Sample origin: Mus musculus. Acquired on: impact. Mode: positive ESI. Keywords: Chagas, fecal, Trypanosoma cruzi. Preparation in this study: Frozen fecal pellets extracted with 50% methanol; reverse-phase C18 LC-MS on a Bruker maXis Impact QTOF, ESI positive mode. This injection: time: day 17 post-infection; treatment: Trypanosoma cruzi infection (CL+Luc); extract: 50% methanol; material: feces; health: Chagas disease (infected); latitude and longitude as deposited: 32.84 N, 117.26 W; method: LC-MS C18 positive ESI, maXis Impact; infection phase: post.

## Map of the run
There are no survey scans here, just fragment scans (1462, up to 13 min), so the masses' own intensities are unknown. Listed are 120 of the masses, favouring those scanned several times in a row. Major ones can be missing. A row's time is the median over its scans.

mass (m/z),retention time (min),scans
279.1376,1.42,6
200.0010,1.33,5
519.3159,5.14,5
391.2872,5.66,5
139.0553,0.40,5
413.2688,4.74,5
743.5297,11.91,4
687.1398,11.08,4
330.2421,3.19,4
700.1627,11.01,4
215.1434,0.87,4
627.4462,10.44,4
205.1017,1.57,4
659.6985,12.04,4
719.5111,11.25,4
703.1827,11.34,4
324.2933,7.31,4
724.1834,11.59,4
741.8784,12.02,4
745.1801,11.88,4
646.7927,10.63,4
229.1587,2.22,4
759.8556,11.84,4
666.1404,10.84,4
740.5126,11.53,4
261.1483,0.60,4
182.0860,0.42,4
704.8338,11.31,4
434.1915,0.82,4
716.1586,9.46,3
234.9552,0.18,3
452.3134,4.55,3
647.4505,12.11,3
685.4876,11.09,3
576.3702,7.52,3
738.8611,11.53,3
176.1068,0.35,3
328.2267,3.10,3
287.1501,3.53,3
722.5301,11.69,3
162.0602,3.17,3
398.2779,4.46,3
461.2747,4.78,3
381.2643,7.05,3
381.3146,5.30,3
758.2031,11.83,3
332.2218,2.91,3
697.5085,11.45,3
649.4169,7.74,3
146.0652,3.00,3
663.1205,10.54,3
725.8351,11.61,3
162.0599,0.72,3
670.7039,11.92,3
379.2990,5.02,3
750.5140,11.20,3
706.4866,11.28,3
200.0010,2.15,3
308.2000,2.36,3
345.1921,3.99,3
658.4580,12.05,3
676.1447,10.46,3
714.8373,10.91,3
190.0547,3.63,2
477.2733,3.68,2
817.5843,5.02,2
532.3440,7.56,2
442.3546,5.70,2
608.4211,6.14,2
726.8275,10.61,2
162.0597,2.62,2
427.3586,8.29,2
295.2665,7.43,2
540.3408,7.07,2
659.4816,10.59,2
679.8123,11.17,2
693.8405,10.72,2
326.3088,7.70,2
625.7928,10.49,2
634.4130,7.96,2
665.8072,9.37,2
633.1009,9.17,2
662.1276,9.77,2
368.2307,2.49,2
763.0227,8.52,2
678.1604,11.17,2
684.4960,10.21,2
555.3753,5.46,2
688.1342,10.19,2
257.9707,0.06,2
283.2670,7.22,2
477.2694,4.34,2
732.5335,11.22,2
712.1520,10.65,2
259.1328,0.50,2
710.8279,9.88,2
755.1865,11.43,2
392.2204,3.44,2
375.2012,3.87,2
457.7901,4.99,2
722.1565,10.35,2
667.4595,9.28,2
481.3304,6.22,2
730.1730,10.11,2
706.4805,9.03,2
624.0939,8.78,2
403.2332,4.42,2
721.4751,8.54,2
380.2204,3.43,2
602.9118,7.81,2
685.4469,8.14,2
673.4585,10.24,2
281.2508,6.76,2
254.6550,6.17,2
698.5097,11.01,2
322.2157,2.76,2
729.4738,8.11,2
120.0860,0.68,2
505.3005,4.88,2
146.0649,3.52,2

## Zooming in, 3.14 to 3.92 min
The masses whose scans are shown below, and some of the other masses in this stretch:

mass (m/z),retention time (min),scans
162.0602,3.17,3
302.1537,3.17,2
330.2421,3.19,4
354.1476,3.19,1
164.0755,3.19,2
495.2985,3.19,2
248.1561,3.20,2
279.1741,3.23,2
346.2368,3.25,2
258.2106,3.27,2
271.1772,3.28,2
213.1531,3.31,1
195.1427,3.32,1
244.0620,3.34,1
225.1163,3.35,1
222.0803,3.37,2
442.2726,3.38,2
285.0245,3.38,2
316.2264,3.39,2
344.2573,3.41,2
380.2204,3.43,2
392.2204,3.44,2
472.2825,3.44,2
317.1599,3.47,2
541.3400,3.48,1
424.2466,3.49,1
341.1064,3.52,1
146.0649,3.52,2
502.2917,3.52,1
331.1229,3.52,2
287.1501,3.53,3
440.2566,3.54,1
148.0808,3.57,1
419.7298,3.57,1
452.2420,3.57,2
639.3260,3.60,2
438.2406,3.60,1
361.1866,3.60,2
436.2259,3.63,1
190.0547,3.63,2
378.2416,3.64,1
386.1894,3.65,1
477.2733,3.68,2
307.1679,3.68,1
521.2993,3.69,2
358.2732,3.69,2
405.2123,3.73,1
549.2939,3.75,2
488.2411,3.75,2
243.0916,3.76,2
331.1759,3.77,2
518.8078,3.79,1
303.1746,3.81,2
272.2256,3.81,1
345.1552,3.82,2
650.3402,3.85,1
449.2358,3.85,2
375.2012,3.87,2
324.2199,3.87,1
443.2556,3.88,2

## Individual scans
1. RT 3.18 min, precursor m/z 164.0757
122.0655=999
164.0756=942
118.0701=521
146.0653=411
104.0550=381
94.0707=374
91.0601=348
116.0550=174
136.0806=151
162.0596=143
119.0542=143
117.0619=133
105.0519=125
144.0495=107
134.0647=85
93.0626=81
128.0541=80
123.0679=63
Composition C6H14NO2S+; not identified further.
Peak assignments:
- 164.0756: C6H14NO2S+ precursor
- 146.0653: C6H12NOS+
- 136.0806: C5H14NOS+
- 134.0647: C5H12NOS+
- 128.0541: C6H10NS+
- 122.0655: C4H12NOS+
- 119.0542: C5H11OS+
- 118.0701: C5H12NS+
- 116.0550: C5H10NS+

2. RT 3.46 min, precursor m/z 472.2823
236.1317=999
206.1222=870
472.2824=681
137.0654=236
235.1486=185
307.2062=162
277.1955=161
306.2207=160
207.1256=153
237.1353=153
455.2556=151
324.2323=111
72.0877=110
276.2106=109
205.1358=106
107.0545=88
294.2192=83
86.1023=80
Best ion formula, uncertain: C26H38N3O5+.
Peak assignments:
- 472.2824: C26H38N3O5+ precursor
- 455.2556: C26H35N2O5+
- 294.2192: C16H28N3O2+
- 277.1955: C21H25+
- 235.1486: C18H19+
- 205.1358: C12H17N2O+
Candidates for C26H37N3O5 [M+H]+, with the chance of each:
- COc1cc(CCC(=O)NCCCN(CCCCN)C(=O)CCc2ccc(O)cc2)ccc1O (in silico): 0.07
- COc1cc(CCC(=O)NCCCCNCCCNC(=O)CCc2ccc(O)cc2)ccc1O (in silico): 0.03
- other: 0.90

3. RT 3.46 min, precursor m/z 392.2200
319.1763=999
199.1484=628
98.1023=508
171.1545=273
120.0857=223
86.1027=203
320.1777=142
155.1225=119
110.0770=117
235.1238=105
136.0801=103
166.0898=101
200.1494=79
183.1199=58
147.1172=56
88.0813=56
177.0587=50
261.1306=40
Best ion formula, uncertain: C20H30N3O5+. This scan alone may not settle the call.

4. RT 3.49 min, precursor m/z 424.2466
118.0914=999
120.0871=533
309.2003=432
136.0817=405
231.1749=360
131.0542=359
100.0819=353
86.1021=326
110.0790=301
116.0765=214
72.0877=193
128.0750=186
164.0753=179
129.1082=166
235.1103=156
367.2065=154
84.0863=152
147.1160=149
Composition C21H34N3O6+; not identified further. This scan alone may not settle the call. Some main peaks are unassigned, so the spectrum may be mixed.

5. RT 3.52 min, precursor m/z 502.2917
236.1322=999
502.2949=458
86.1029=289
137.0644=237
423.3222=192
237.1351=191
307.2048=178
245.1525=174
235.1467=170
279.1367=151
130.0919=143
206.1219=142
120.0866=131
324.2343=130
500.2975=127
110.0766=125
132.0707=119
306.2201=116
Best ion formula, uncertain: C27H40N3O6+. This scan alone may not settle the call.
Peak assignments:
- 502.2949: C27H40N3O6+ precursor
- 324.2343: C22H30NO+
- 306.2201: C17H28N3O2+
- 279.1367: C14H19N2O4+
- 245.1525: C11H21N2O4+
- 235.1467: C13H19N2O2+

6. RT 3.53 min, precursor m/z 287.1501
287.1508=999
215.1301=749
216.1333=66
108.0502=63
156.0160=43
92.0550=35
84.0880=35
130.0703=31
C12H24NaO6+; most likely C12H24O6 as [M+Na]+. No structure assigned. Likely class: Carboxylic acids and derivatives. This scan alone may not settle the call.
Peak assignments:
- 287.1508: C12H24NaO6+ precursor
- 215.1301: C11H19O4+
Candidates for C12H24O6 [M+Na]+, with the chance of each:
- 3-[2-[2-(2-propoxyethoxy)ethoxy]ethoxy]propanoic acid, CCCOCCOCCOCCOCCC(=O)O: 0.39
- other: 0.61

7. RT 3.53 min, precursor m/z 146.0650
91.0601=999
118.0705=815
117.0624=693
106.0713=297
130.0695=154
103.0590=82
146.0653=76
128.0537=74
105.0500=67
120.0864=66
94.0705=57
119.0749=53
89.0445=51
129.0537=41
C6H12NOS+; most likely C6H11NOS as [M+H]+. No structure assigned. This scan alone may not settle the call.
Peak assignments:
- 146.0653: C6H12NOS+ precursor
- 128.0537: C6H10NS+
- 118.0705: C5H12NS+
- 103.0590: C5H11S+

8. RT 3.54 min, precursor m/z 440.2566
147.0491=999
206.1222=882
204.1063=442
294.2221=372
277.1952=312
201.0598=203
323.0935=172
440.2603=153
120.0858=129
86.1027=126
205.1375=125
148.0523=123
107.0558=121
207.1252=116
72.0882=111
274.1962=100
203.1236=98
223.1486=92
Composition C25H34N3O4+; not identified further. This scan alone may not settle the call. Some main peaks are unassigned, so the spectrum may be mixed.

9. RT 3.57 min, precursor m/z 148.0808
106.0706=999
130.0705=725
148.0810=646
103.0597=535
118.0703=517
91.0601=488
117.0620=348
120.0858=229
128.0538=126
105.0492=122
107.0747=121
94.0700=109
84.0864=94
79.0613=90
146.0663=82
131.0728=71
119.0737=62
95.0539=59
Best ion formula, uncertain: C6H14NOS+. This scan alone may not settle the call.
Peak assignments:
- 148.0810: C6H14NOS+ precursor
- 130.0705: C6H12NS+
- 120.0858: C5H14NS+
- 118.0703: C5H12NS+
- 106.0706: C4H12NS+
- 103.0597: C5H11S+

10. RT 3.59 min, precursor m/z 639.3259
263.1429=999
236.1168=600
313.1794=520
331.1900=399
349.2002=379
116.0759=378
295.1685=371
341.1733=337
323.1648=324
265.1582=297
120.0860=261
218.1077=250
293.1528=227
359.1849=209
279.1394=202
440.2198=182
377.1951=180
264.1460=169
Best ion formula, uncertain: C30H47N4O11+.
Peak assignments:
- 341.1733: C16H25N2O6+
- 279.1394: C19H19O2+
Candidates for C30H46N4O11 [M+H]+, with the chance of each:
- CC(C)CC(NC(=O)C(NCC(=O)C(O)C(O)C(O)CO)C(C)O)C(=O)NC(Cc1ccccc1)C(=O)N1CCCC1C(=O)O (in silico): 0.14
- other: 0.86

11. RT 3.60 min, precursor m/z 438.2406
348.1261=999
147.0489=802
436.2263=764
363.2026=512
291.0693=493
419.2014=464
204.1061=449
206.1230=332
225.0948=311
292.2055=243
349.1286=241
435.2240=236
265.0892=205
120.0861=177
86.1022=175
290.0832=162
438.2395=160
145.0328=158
Best ion formula, uncertain: C25H32N3O4+. Some main peaks are unassigned, so the spectrum may be mixed.

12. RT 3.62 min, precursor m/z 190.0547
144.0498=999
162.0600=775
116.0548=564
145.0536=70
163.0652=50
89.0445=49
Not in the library, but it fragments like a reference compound (CC(CC(=O)O)NC1CCSC1=O) offset by -14.0157 = -CH2. Formula C7H11NO3S, [M+H]+. Reads as one CH2 fewer (demethylated form or lower homolog). The formula is firmer than the structure.
Peak assignments:
- 162.0600: C6H12NO2S+
- 144.0498: C6H10NOS+
- 116.0548: C5H10NS+

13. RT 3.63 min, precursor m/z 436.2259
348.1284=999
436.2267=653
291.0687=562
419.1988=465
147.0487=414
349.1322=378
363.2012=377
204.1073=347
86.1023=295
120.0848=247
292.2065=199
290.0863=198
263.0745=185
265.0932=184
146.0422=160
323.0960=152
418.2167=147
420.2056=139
C25H30N3O4+; most likely C25H29N3O4 as [M+H]+. No structure assigned.

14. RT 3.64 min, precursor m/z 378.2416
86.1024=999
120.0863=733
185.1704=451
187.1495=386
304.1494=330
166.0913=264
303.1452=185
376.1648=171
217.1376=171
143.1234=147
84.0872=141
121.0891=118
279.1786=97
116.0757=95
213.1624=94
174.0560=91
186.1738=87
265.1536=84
Best ion formula, uncertain: C20H32N3O4+. Some main peaks are unassigned, so the spectrum may be mixed.

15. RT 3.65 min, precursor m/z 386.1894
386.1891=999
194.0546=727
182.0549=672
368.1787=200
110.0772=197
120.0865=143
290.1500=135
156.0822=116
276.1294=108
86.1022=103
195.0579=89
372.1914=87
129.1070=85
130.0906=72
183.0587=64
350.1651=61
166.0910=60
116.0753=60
C21H25FN3O3+ fits the precursor's mass; [M+H]+ of C21H24FN3O3. Structure not assigned.
Peak assignments:
- 386.1891: C21H25FN3O3+ precursor
- 368.1787: C21H23FN3O2+
- 290.1500: C15H20N3O3+
- 129.1070: C8H14F+

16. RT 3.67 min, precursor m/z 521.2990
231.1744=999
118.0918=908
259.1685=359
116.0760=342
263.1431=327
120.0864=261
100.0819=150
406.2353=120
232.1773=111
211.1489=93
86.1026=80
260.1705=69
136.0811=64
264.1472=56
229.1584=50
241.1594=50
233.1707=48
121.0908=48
Best ion formula, uncertain: C26H41N4O7+.
Peak assignments:
- 406.2353: C21H32N3O5+
- 241.1594: C17H21O+
- 211.1489: C16H19+

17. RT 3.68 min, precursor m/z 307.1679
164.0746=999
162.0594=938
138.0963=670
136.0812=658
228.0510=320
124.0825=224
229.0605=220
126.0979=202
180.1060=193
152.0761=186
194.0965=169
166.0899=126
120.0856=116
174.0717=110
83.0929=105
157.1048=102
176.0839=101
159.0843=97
Composition C16H23N2O4+; not identified further. This scan alone may not settle the call. Some main peaks are unassigned, so the spectrum may be mixed.

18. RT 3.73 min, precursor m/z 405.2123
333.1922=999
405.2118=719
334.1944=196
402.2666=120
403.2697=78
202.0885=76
C17H34NaO9+; most likely C17H34O9 as [M+Na]+. No structure assigned.
Candidates for C17H34O9 [M+Na]+, with the chance of each:
- CCOCCOCCOCCOCCOCCOCCOCCC(=O)O: 0.24
- other: 0.76

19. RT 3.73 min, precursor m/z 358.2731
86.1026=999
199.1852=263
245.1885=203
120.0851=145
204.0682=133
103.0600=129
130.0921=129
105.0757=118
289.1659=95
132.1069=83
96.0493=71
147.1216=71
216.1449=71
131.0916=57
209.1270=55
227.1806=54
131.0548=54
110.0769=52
Best ion formula, uncertain: C18H36N3O4+. Some main peaks are unassigned, so the spectrum may be mixed.

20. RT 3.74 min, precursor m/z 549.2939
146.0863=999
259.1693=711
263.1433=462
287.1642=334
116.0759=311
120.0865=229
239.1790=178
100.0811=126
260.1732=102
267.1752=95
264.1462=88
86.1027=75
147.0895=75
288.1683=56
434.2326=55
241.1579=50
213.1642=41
Best ion formula, uncertain: C27H41N4O8+.

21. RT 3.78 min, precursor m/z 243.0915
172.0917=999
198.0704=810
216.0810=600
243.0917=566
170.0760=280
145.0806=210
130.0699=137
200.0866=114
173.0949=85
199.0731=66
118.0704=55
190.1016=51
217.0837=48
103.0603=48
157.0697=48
[M+H]+ of C12H10N4O2, probably lumichrome, Cc1cc2nc3[nH]c(=O)[nH]c(=O)c3nc2cc1C. Some main peaks are unassigned, so the spectrum may be mixed.

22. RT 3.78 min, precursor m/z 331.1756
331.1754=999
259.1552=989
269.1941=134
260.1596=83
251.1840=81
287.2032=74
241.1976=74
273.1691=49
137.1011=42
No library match. Ranked ion formulas (unconfirmed): C20H27O2S+ 0.28.

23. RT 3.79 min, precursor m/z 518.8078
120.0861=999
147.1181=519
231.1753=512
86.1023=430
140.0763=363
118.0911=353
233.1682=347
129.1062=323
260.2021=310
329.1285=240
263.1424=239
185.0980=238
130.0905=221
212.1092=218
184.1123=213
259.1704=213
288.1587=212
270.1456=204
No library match. Formula: undetermined. By mass alone: 147.1181 C11H15+.

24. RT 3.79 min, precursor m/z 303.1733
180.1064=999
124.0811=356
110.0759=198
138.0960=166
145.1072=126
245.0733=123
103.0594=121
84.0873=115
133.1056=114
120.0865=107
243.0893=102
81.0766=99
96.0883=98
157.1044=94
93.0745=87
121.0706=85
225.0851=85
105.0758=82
Best ion formula, uncertain: C17H23N2O3+. This scan alone may not settle the call. Some main peaks are unassigned, so the spectrum may be mixed.

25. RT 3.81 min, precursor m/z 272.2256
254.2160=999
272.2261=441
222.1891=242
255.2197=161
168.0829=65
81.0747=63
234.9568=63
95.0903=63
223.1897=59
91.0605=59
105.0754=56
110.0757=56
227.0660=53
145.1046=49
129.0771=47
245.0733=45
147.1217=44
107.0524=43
Best ion formula, uncertain: C15H30NO3+. This scan alone may not settle the call.

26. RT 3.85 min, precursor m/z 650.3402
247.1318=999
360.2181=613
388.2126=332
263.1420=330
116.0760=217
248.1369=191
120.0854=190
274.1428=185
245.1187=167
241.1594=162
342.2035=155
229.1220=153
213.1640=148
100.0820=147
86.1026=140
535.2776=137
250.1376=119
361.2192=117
C31H48N5O10+; most likely C31H47N5O10 as [M+H]+. No structure assigned.
Peak assignments:
- 535.2776: C26H39N4O8+
- 263.1420: C14H19N2O3+
- 247.1318: C10H19N2O5+
- 245.1187: C15H17O3+
- 241.1594: C17H21O+
- 213.1640: C16H21+

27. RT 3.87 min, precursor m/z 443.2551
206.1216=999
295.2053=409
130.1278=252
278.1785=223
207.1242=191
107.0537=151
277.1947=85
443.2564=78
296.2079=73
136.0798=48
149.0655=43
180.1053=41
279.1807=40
Best ion formula, uncertain: C25H35N2O5+. This scan alone may not settle the call. Some main peaks are unassigned, so the spectrum may be mixed.

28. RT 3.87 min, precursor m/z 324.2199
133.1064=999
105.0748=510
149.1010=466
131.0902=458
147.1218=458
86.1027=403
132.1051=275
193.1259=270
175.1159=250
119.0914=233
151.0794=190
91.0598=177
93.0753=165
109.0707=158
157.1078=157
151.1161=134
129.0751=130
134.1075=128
Best ion formula, uncertain: C18H30NO4+. Some main peaks are unassigned, so the spectrum may be mixed.

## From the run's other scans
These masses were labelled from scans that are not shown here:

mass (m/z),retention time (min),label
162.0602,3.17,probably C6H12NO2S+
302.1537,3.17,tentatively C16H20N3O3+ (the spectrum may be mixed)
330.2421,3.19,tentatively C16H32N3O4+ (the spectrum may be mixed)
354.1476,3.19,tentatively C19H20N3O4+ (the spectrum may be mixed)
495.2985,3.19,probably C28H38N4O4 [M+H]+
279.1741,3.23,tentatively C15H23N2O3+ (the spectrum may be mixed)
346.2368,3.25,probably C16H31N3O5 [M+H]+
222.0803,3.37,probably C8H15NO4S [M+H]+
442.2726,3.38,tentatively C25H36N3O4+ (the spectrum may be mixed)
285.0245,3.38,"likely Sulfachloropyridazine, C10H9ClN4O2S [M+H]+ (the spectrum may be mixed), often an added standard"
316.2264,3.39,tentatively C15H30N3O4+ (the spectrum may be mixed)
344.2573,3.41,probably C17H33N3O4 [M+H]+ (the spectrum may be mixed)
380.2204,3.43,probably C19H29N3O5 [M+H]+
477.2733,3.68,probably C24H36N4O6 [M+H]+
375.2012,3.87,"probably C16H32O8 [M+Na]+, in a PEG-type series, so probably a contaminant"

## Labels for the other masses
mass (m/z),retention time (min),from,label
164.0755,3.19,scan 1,C6H14NO2S+
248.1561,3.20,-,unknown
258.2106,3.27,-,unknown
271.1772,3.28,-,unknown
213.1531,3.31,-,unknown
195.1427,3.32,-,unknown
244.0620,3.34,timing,probably [M+Na]+ of the molecule that gives 222.0803 (C8H15NO4S)
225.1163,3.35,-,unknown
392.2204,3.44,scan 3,tentatively C20H30N3O5+
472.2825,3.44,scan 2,tentatively C26H38N3O5+
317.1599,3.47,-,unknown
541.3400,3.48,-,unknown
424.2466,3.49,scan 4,probably C21H34N3O6+ (the spectrum may be mixed)
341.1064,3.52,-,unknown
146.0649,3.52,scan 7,probably C6H11NOS [M+H]+
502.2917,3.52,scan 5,tentatively C27H40N3O6+
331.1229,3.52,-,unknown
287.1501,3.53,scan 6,"probably C12H24O6 [M+Na]+, in a PEG-type series, so probably a contaminant"
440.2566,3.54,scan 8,probably C25H34N3O4+ (the spectrum may be mixed)
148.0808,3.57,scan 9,tentatively C6H14NOS+
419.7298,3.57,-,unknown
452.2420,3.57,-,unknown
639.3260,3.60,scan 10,tentatively C30H47N4O11+
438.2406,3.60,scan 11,tentatively C25H32N3O4+ (the spectrum may be mixed)
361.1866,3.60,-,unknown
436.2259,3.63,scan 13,probably C25H29N3O4 [M+H]+
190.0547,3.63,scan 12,probably C7H11NO3S [M+H]+
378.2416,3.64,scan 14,tentatively C20H32N3O4+ (the spectrum may be mixed)
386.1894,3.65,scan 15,probably C21H24FN3O3 [M+H]+
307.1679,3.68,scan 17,probably C16H23N2O4+ (the spectrum may be mixed)
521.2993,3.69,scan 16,tentatively C26H41N4O7+
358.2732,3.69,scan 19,tentatively C18H36N3O4+ (the spectrum may be mixed)
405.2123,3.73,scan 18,probably C17H34O9 [M+Na]+
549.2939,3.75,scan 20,tentatively C27H41N4O8+
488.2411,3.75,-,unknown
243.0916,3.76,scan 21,"likely lumichrome, C12H10N4O2 [M+H]+ (the spectrum may be mixed)"
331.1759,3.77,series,"probably a PEG-type polymer or detergent, one of a series with steps of C2H4O"
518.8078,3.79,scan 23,unknown
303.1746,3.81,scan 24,tentatively C17H23N2O3+ (the spectrum may be mixed)
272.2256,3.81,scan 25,tentatively C15H30NO3+
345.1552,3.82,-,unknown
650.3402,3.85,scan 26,probably C31H47N5O10 [M+H]+
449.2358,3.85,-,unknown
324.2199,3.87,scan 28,tentatively C18H30NO4+ (the spectrum may be mixed)
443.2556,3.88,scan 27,tentatively C25H35N2O5+ (the spectrum may be mixed)

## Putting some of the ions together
- At 3.37 min, 2 masses probably come from one molecule, C8H15NO4S: 222.0803 [M+H]+ and 244.0620 [M+Na]+.